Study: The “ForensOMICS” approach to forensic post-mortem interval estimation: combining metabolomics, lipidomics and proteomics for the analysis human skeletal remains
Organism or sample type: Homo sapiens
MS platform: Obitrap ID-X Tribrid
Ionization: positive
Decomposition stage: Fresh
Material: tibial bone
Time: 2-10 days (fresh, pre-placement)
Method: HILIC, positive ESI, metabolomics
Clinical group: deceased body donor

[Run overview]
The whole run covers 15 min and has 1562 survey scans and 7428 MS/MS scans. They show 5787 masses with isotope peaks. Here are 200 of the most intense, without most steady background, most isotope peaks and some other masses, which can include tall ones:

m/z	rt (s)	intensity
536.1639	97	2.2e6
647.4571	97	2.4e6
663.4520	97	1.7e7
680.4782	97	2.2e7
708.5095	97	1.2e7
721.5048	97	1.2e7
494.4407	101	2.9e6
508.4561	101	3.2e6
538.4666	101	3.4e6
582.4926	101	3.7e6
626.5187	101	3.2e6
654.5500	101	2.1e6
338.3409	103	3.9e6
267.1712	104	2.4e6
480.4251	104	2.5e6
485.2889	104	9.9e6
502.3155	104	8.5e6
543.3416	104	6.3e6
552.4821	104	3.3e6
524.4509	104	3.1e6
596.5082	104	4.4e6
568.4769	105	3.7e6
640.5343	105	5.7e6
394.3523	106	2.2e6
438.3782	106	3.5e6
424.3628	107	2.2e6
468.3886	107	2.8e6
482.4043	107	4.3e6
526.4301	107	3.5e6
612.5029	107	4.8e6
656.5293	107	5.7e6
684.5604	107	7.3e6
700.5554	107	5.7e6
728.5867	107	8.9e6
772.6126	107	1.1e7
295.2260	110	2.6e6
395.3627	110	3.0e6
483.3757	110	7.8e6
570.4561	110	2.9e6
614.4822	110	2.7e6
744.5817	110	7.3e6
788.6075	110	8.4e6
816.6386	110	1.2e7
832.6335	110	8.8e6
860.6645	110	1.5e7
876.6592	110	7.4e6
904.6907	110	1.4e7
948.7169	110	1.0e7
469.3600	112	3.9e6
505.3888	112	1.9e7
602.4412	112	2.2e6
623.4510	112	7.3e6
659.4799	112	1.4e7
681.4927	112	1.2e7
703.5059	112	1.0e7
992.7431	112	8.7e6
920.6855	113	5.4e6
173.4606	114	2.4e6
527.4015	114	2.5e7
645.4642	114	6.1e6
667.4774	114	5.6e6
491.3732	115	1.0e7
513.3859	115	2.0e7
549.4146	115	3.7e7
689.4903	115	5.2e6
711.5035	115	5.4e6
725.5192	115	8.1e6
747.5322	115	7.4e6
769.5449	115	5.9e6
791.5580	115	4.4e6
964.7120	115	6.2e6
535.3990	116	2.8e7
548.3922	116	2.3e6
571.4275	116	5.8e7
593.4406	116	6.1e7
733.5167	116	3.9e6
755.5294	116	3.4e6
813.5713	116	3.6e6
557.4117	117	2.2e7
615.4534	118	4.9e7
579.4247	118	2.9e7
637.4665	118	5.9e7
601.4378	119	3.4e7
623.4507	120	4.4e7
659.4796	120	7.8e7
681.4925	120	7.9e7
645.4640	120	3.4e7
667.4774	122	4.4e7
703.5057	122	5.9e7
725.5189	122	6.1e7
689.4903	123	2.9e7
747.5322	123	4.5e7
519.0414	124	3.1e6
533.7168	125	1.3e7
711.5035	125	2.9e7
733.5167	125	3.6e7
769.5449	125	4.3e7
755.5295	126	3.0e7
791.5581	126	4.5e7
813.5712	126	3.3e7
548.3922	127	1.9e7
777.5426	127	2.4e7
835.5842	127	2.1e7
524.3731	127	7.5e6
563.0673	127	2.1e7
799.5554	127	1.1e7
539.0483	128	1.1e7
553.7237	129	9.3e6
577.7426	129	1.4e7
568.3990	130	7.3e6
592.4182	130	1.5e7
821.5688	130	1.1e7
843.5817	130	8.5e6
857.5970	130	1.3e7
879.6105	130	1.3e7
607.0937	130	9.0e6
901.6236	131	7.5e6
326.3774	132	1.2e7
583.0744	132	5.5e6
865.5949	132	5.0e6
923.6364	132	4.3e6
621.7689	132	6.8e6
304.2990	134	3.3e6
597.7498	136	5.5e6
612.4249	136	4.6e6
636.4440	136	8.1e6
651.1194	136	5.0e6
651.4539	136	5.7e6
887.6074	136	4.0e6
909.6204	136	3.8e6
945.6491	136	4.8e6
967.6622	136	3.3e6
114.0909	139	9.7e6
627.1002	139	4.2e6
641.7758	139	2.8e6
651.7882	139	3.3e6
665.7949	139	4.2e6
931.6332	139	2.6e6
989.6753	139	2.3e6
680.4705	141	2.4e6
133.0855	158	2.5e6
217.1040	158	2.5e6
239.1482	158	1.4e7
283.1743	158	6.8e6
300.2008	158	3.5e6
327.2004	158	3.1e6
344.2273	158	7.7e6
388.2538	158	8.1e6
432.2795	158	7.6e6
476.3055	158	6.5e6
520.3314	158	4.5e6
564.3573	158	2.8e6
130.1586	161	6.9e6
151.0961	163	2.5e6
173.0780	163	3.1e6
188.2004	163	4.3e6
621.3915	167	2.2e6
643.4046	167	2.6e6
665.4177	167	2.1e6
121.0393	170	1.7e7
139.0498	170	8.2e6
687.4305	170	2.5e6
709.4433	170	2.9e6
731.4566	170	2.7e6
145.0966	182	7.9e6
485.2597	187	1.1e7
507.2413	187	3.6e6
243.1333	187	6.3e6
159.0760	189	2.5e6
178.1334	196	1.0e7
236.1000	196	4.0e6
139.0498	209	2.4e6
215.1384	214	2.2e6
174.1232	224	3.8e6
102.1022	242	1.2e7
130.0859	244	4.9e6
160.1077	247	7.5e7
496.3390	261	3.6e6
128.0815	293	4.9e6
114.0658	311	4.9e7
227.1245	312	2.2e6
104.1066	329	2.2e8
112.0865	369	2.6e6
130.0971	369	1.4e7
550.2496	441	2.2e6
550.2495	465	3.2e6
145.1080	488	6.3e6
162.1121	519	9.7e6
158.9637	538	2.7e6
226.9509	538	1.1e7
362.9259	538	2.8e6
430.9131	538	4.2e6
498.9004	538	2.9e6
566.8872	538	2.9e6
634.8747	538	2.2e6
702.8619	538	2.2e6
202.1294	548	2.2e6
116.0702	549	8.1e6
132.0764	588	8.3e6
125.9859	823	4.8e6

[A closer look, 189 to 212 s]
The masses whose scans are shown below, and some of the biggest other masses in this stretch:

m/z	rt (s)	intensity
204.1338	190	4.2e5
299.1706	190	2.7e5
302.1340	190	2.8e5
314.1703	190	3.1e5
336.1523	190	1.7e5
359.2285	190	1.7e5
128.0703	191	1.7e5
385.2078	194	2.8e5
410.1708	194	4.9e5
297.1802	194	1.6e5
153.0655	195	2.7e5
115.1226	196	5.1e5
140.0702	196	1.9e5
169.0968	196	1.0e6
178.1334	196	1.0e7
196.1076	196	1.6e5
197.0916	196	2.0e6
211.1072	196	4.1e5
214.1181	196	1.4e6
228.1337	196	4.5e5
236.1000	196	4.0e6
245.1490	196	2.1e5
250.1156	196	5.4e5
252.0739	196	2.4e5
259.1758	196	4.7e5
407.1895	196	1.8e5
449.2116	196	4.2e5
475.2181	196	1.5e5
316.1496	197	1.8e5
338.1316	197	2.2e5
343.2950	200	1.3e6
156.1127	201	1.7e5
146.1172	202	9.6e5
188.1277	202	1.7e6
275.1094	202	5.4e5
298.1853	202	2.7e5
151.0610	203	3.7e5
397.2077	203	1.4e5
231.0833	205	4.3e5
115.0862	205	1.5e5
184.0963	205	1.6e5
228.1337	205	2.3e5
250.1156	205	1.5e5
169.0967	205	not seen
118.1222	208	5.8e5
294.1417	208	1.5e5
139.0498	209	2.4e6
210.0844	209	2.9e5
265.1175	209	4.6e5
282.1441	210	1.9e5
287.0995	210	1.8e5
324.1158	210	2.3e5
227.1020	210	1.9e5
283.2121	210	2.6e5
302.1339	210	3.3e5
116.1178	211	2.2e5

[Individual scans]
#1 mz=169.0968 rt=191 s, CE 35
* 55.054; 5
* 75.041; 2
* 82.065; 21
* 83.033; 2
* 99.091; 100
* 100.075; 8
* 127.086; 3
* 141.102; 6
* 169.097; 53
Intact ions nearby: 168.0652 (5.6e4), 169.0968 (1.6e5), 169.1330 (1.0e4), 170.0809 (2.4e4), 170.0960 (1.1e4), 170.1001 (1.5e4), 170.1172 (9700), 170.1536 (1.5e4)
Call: Composition C8H13N2O2+; not identified further. Confidence 1.00.
Peaks: m/z 169.097 C8H13N2O2+ (precursor); m/z 141.102 C7H13N2O+; m/z 100.075 C5H10NO+; m/z 99.091 C5H11N2+; m/z 82.065 C5H8N+; m/z 55.054 C4H7+

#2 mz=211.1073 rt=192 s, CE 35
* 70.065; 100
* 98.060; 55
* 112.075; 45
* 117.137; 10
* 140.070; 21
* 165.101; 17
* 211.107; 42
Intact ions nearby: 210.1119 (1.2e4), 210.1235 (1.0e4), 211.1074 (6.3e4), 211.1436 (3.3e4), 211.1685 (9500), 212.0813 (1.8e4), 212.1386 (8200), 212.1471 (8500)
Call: Composition C10H15N2O3+; not identified further. Confidence 0.99.
Possible structures for C10H16N2O4 [M+H-H2O]+ (probability): CC(=O)N1CCCC1C(=O)NC(C)C(=O)O (in silico), p=0.15; something else, p=0.85
Peaks: m/z 211.107 C10H15N2O3+ (precursor); m/z 165.101 C9H13N2O+; m/z 140.070 C7H10NO2+; m/z 112.075 C6H10NO+; m/z 98.060 C5H8NO+; m/z 70.065 C4H8N+

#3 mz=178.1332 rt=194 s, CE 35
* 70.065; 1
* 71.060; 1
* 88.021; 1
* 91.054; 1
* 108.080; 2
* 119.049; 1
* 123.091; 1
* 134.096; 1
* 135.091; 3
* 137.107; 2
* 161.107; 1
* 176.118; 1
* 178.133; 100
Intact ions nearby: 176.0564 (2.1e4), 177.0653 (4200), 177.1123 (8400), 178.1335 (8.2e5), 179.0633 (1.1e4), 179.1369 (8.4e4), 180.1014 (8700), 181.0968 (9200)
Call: Composition C10H16N3+; not identified further. Confidence 1.00.
Peaks: m/z 178.133 C10H16N3+ (precursor); m/z 161.107 C10H13N2+; m/z 137.107 C8H13N2+; m/z 135.091 C8H11N2+; m/z 134.096 C9H12N+; m/z 123.091 C7H11N2+; m/z 108.080 C7H10N+; m/z 91.054 C7H7+; m/z 71.060 C3H7N2+; m/z 70.065 C4H8N+

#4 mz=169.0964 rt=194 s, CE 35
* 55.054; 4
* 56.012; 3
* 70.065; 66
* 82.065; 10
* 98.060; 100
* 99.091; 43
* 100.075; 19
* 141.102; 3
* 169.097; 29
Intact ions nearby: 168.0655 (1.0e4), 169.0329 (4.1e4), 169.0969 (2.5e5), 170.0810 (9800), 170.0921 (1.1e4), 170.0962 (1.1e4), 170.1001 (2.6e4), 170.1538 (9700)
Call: Composition C8H13N2O2+; not identified further. Confidence 1.00.
Peaks: m/z 169.097 C8H13N2O2+ (precursor); m/z 100.075 C5H10NO+; m/z 99.091 C5H11N2+; m/z 98.060 C5H8NO+; m/z 82.065 C5H8N+; m/z 70.065 C4H8N+; m/z 55.054 C4H7+

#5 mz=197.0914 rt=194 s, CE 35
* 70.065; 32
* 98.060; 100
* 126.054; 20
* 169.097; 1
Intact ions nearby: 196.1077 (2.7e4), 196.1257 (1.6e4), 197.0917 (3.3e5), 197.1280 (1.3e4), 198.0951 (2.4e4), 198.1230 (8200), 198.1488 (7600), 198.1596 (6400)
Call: Composition C9H13N2O3+; not identified further. Confidence 0.99.
Possible structures for C9H14N2O4 [M+H-H2O]+ (probability): 2-[[2-(2-oxopyrrolidin-1-yl)acetyl]amino]propanoic acid, CC(NC(=O)CN1CCCC1=O)C(=O)O, p=0.23; something else, p=0.77
Peaks: m/z 126.054 C6H8NO2+; m/z 98.060 C5H8NO+; m/z 70.065 C4H8N+

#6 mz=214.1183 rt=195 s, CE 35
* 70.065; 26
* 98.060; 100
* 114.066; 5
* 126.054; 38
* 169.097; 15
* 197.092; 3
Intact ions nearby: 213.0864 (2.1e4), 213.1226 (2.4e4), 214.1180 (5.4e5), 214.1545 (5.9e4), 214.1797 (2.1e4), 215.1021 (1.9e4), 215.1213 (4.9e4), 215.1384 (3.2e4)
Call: C9H16N3O3+; most likely C9H15N3O3 as [M+H]+. No structure assigned. Confidence 0.91. Class: Carboxylic acids and derivatives.
Possible structures for C9H15N3O3 [M+H]+ (probability): CC(NC(=O)C1CCCN1C=O)C(N)=O (in silico), p=0.13; 2-[[2-(2-oxopyrrolidin-1-yl)acetyl]amino]propanamide, CC(NC(=O)CN1CCCC1=O)C(N)=O, p=0.08; something else, p=0.79
Peaks: m/z 169.097 C8H13N2O2+; m/z 126.054 C6H8NO2+; m/z 114.066 C4H8N3O+; m/z 98.060 C5H8NO+; m/z 70.065 C4H8N+

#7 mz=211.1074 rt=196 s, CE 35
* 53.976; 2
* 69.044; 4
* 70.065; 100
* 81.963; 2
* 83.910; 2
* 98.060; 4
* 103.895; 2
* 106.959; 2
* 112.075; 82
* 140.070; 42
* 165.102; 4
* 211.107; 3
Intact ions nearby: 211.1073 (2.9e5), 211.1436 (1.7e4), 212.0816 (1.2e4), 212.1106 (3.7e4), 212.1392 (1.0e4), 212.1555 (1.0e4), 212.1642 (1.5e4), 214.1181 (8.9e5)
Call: Composition C10H15N2O3+; not identified further. Confidence 0.99. Class: Carboxylic acids and derivatives.
Possible structures for C10H16N2O4 [M+H-H2O]+ (probability): CC(=O)N1CCCC1C(=O)NC(C)C(=O)O (in silico), p=0.15; something else, p=0.85
Peaks: m/z 211.107 C10H15N2O3+ (precursor); m/z 140.070 C7H10NO2+; m/z 112.075 C6H10NO+; m/z 70.065 C4H8N+; m/z 69.044 C3H5N2+

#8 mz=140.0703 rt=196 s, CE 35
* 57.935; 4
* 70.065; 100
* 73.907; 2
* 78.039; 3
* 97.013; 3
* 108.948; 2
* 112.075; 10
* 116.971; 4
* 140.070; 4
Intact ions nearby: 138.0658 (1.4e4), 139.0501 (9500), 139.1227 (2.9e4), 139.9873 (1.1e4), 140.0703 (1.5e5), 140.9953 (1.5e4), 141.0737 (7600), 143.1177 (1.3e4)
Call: Elutes with scan 7, which has this ion among its fragments, so it may be a piece formed before the scan. From this scan alone: Composition C7H10NO2+; not identified further. May be an in-source fragment. Confidence 1.00.
Peaks: m/z 140.070 C7H10NO2+ (precursor); m/z 112.075 C6H10NO+; m/z 70.065 C4H8N+

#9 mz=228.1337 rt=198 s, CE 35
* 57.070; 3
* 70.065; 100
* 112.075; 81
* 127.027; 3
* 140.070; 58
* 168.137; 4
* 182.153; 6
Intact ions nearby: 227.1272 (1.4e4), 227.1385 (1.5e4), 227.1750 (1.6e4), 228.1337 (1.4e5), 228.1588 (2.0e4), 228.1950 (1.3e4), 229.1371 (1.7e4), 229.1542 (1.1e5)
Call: C10H18N3O3+; most likely C10H17N3O3 as [M+H]+. No structure assigned. Confidence 0.98.
Possible structures for C10H17N3O3 [M+H]+ (probability): CC(=O)N1CCCC1C(=O)NC(C)C(N)=O (in silico), p=0.16; something else, p=0.84
Peaks: m/z 140.070 C7H10NO2+; m/z 112.075 C6H10NO+; m/z 70.065 C4H8N+

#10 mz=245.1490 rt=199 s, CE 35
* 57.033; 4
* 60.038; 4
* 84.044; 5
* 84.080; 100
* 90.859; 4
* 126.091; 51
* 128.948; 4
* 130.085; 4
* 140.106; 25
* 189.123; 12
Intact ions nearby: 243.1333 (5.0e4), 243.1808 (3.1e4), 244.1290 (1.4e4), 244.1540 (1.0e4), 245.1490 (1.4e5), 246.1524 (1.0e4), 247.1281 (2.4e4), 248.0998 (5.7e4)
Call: C11H21N2O4+; most likely C11H20N2O4 as [M+H]+. No structure assigned. Confidence 0.95.
Possible structures for C11H20N2O4 [M+H]+ (probability): 2-acetamido-6-(propanoylamino)hexanoic acid, CCC(=O)NCCCCC(NC(C)=O)C(=O)O (in silico), p=0.22; something else, p=0.78
Peaks: m/z 189.123 C8H17N2O3+; m/z 140.106 C8H14NO+; m/z 130.085 C6H12NO2+; m/z 126.091 C7H12NO+; m/z 84.080 C5H10N+; m/z 84.044 C4H6NO+; m/z 57.033 C3H5O+

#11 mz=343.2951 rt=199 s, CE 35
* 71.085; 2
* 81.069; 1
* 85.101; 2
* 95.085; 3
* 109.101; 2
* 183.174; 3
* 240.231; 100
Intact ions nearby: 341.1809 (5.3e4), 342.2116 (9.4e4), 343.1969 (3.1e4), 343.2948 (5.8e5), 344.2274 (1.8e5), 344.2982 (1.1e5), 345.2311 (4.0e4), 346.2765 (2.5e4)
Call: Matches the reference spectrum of Lauramidopropyl betaine. Formula C19H39N2O3, ion [M]+, structure CCCCCCCCCCCC(=O)NCCC[N+](C)(C)CC(=O)O. Chain isomers are possible.
Peaks: m/z 240.231 C15H30NO+; m/z 109.101 C8H13+; m/z 95.085 C7H11+; m/z 85.101 C6H13+; m/z 71.085 C5H11+

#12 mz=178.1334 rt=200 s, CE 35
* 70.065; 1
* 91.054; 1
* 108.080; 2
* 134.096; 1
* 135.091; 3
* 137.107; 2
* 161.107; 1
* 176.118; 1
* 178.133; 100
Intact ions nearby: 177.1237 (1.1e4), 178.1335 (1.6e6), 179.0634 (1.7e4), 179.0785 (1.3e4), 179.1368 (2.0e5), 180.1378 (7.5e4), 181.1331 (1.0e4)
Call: Composition C10H16N3+; not identified further. Confidence 1.00.
Peaks: m/z 178.133 C10H16N3+ (precursor); m/z 161.107 C10H13N2+; m/z 137.107 C8H13N2+; m/z 135.091 C8H11N2+; m/z 134.096 C9H12N+; m/z 108.080 C7H10N+; m/z 91.054 C7H7+; m/z 70.065 C4H8N+

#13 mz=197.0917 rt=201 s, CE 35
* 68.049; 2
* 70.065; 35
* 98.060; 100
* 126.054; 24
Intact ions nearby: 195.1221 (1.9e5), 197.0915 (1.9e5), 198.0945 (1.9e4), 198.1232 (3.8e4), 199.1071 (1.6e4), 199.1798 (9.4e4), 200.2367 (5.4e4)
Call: Comes out with scan 6, and the two masses fit one molecule, C9H15N3O3, as [M+H]+ there and [M+H-NH3]+ here. The ion is then C9H13N2O3+.
Possible structures for C9H14N2O4 [M+H-H2O]+ (probability): 2-[[2-(2-oxopyrrolidin-1-yl)acetyl]amino]propanoic acid, CC(NC(=O)CN1CCCC1=O)C(=O)O, p=0.23; something else, p=0.77
Peaks: m/z 126.054 C6H8NO2+; m/z 98.060 C5H8NO+; m/z 70.065 C4H8N+

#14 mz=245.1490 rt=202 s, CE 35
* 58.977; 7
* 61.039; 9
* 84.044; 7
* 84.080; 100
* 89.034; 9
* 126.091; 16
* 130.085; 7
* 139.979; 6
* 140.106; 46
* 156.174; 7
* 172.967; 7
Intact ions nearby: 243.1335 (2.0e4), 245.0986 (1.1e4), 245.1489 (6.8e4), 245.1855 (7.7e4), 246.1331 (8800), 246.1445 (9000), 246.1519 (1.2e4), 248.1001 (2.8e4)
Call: C11H21N2O4+; most likely C11H20N2O4 as [M+H]+. No structure assigned. Confidence 0.95.
Possible structures for C11H20N2O4 [M+H]+ (probability): 2-acetamido-6-(propanoylamino)hexanoic acid, CCC(=O)NCCCCC(NC(C)=O)C(=O)O (in silico), p=0.22; something else, p=0.78
Peaks: m/z 140.106 C8H14NO+; m/z 130.085 C6H12NO2+; m/z 126.091 C7H12NO+; m/z 89.034 C2H5N2O2+; m/z 84.080 C5H10N+; m/z 84.044 C4H6NO+

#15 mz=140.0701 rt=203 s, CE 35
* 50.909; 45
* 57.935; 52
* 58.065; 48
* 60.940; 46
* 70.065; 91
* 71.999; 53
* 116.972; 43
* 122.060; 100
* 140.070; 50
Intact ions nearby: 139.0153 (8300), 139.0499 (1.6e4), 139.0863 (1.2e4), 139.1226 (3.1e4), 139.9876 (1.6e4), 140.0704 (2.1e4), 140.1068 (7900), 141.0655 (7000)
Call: Comes out with scan 9, whose fragments include this mass, so it may be a piece formed before the scan. Going by this scan only: Composition C7H10NO2+; not identified further. Confidence 1.00.
Peaks: m/z 140.070 C7H10NO2+ (precursor); m/z 122.060 C7H8NO+; m/z 70.065 C4H8N+; m/z 58.065 C3H8N+

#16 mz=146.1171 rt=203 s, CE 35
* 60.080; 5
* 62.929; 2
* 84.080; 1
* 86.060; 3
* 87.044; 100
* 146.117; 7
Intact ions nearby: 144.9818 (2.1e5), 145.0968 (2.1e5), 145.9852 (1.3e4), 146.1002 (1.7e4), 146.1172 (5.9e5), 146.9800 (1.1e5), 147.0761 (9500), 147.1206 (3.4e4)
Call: Composition C7H16NO2+; not identified further. Confidence 1.00.
Peaks: m/z 146.117 C7H16NO2+ (precursor); m/z 87.044 C4H7O2+; m/z 60.080 C3H10N+

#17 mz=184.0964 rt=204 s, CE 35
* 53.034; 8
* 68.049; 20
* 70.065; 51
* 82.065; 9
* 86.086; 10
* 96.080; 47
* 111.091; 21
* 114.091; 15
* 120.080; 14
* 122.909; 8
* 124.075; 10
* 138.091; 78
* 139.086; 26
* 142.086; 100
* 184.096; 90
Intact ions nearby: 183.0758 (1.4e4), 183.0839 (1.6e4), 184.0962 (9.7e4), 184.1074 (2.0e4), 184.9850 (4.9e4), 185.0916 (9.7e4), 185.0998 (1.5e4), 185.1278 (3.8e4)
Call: C9H14NO3+; most likely C9H13NO3 as [M+H]+. No structure assigned. Confidence 0.88.
Peaks: m/z 184.096 C9H14NO3+ (precursor); m/z 142.086 C7H12NO2+; m/z 138.091 C8H12NO+; m/z 124.075 C7H10NO+; m/z 120.080 C8H10N+; m/z 114.091 C6H12NO+; m/z 96.080 C6H10N+; m/z 82.065 C5H8N+; m/z 70.065 C4H8N+; m/z 68.049 C4H6N+

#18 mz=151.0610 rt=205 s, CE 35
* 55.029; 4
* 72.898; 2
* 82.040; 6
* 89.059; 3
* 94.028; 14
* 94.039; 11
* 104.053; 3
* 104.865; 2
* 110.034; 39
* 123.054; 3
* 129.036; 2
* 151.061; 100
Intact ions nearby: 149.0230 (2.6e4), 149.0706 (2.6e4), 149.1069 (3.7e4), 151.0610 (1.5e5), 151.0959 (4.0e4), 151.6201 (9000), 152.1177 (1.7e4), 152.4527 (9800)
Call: Composition C6H7N4O+; not identified further. Confidence 1.00.
Peaks: m/z 151.061 C6H7N4O+ (precursor); m/z 110.034 C4H4N3O+; m/z 94.039 C4H4N3+; m/z 94.028 C5H4NO+; m/z 82.040 C3H4N3+; m/z 55.029 C2H3N2+

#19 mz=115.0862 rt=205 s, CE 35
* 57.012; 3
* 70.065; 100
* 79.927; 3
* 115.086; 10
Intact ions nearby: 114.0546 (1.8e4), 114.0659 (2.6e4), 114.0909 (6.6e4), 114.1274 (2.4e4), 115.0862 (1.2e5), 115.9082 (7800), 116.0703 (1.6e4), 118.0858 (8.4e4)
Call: Composition C5H11N2O+; not identified further. May be an in-source fragment. Confidence 1.00.
Peaks: m/z 115.086 C5H11N2O+ (precursor); m/z 70.065 C4H8N+

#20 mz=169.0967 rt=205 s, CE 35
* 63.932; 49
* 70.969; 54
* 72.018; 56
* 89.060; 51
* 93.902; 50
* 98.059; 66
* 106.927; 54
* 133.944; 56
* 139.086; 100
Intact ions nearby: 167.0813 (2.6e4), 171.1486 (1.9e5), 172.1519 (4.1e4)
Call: C8H13N2O2+; most likely C8H12N2O2 as [M+H]+. No structure assigned. Some main peaks are unassigned, so the spectrum may be mixed.

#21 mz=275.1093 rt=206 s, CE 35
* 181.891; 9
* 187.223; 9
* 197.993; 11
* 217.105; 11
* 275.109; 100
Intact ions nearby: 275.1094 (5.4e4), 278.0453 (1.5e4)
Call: Tentative composition C10H20NaO7+. This scan alone may not settle the call.

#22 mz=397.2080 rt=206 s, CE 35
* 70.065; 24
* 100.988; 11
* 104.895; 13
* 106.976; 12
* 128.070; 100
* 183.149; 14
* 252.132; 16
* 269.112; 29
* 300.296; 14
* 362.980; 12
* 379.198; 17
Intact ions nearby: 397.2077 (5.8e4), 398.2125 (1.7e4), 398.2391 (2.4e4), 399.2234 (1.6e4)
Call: Tentative composition C18H29N4O6+. Confidence 0.66.
Peaks: m/z 269.112 C12H17N2O5+; m/z 183.149 C10H19N2O+; m/z 128.070 C6H10NO2+; m/z 70.065 C4H8N+

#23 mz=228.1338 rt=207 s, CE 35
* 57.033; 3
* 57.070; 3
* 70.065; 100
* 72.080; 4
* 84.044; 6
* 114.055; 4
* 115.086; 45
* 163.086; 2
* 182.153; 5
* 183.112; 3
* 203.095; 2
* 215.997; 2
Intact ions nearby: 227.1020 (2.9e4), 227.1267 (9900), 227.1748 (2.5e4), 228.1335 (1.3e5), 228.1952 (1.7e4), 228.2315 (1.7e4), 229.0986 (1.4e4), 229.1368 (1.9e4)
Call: [M+H]+ of C10H17N3O3; a weak lead is 1-[2-(propanoylamino)acetyl]pyrrolidine-2-carboxamide, CCC(=O)NCC(=O)N1CCCC1C(N)=O or something close to it. Confidence 0.50.
Peaks: m/z 115.086 C5H11N2O+; m/z 84.044 C4H6NO+; m/z 70.065 C4H8N+

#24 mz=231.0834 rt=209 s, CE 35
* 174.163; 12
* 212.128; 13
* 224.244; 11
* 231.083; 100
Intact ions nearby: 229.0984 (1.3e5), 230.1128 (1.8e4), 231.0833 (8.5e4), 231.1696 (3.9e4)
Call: Tentative composition C8H16NaO6+. This ion alone may not settle the call.

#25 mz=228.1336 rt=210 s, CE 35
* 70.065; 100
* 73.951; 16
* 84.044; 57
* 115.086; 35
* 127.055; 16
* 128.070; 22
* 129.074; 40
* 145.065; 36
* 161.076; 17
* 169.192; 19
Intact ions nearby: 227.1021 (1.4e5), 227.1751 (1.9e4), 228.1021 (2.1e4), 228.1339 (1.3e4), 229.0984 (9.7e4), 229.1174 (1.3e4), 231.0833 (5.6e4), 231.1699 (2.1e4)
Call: C10H18N3O3+; most likely C10H17N3O3 as [M+H]+. No structure assigned. This scan alone may not settle the call. Confidence 0.92. The spectrum may be mixed.
Possible structures for C10H17N3O3 [M+H]+ (probability): 1-[2-(propanoylamino)acetyl]pyrrolidine-2-carboxamide, CCC(=O)NCC(=O)N1CCCC1C(N)=O, p=0.46; something else, p=0.54
Peaks: m/z 128.070 C6H10NO2+; m/z 115.086 C5H11N2O+; m/z 84.044 C4H6NO+; m/z 70.065 C4H8N+

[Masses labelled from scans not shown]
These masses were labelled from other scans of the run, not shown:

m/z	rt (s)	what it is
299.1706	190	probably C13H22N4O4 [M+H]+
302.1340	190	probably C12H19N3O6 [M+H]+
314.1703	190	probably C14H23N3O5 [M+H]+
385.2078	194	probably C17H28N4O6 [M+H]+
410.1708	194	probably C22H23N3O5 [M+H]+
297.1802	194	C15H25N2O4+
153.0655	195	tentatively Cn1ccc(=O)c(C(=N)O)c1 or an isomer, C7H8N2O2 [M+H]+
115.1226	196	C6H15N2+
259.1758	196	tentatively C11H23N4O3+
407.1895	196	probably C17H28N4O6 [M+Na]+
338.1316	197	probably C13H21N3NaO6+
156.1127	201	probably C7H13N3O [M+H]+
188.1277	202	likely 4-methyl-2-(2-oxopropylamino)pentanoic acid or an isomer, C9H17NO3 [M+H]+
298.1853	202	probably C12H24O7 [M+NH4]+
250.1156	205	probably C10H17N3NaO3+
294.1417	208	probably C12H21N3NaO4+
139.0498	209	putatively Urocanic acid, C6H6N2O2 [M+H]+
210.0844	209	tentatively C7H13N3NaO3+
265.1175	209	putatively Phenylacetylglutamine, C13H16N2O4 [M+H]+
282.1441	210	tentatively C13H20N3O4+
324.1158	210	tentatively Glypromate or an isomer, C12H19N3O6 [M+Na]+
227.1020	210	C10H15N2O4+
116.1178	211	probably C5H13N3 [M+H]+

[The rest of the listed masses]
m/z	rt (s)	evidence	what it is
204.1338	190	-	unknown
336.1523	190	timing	probably [M+Na]+ of the molecule that gives 314.1703 (C14H23N3O5)
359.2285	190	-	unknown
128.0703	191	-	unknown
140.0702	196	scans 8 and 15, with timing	C7H10NO2+, probably an in-source fragment of the molecule that gives 228.1337 (C10H17N3O3)
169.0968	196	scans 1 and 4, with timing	C8H13N2O2+, probably an in-source fragment of the molecule that gives 214.1181 (C9H15N3O3)
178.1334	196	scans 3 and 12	C10H16N3+
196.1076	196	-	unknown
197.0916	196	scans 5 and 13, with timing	probably [M+H-NH3]+ of the molecule that gives 214.1181 (C9H15N3O3)
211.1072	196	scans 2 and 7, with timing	probably [M+H-NH3]+ of the molecule that gives 228.1337 (C10H17N3O3)
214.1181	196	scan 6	probably C9H15N3O3 [M+H]+
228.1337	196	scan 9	probably C10H17N3O3 [M+H]+
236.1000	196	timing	probably [M+Na]+ of the molecule that gives 214.1181 (C9H15N3O3)
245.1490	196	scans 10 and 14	probably C11H20N2O4 [M+H]+
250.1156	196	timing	probably [M+Na]+ of the molecule that gives 228.1337 (C10H17N3O3)
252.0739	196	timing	probably [M+K]+ of the molecule that gives 214.1181 (C9H15N3O3)
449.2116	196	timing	probably [2M+Na]+ of the molecule that gives 214.1181 (C9H15N3O3)
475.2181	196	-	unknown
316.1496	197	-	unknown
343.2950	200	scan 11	putatively Lauramidopropyl betaine or an isomer, C19H39N2O3 [M]+, usually a lab contaminant
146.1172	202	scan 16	C7H16NO2+
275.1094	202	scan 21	tentatively C10H20NaO7+
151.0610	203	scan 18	C6H7N4O+
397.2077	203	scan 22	tentatively C18H29N4O6+
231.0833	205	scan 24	tentatively C8H16NaO6+
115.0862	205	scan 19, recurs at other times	C5H11N2O+ (perhaps background, or a peak's tail)
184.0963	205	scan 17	probably C9H13NO3 [M+H]+
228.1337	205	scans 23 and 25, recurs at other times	tentatively 1-[2-(propanoylamino)acetyl]pyrrolidine-2-carboxamide or an isomer, C10H17N3O3 [M+H]+ (perhaps background, or a peak's tail)
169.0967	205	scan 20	probably C8H12N2O2 [M+H]+ (the spectrum may be mixed) (not in the survey scan, so doubtful)
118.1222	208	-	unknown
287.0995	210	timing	probably [M+Na]+ of the molecule that gives 265.1175 (putatively Phenylacetylglutamine)
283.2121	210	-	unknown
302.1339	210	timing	probably [M+H]+ of the molecule that gives 324.1158 (tentatively Glypromate or an isomer)

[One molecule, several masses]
- At 190 s, 2 masses probably come from one molecule, C14H23N3O5: 314.1703 [M+H]+ and 336.1523 [M+Na]+.
- At 196 s, 6 masses probably come from one molecule, C9H15N3O3: 214.1181 [M+H]+, 236.1000 [M+Na]+, 252.0739 [M+K]+, 449.2116 [2M+Na]+, 197.0916 [M+H-NH3]+ and 169.0968 fragment.
- At 196 s, 4 masses probably come from one molecule, C10H17N3O3: 228.1337 [M+H]+, 250.1156 [M+Na]+, 211.1072 [M+H-NH3]+ and 140.0702 fragment.
- At 209 s, 2 masses probably come from one molecule, putatively Phenylacetylglutamine (C13H16N2O4): 265.1175 [M+H]+ and 287.0995 [M+Na]+.
- At 210 s, 2 masses probably come from one molecule, tentatively Glypromate or an isomer (C12H19N3O6): 324.1158 [M+Na]+ and 302.1339 [M+H]+.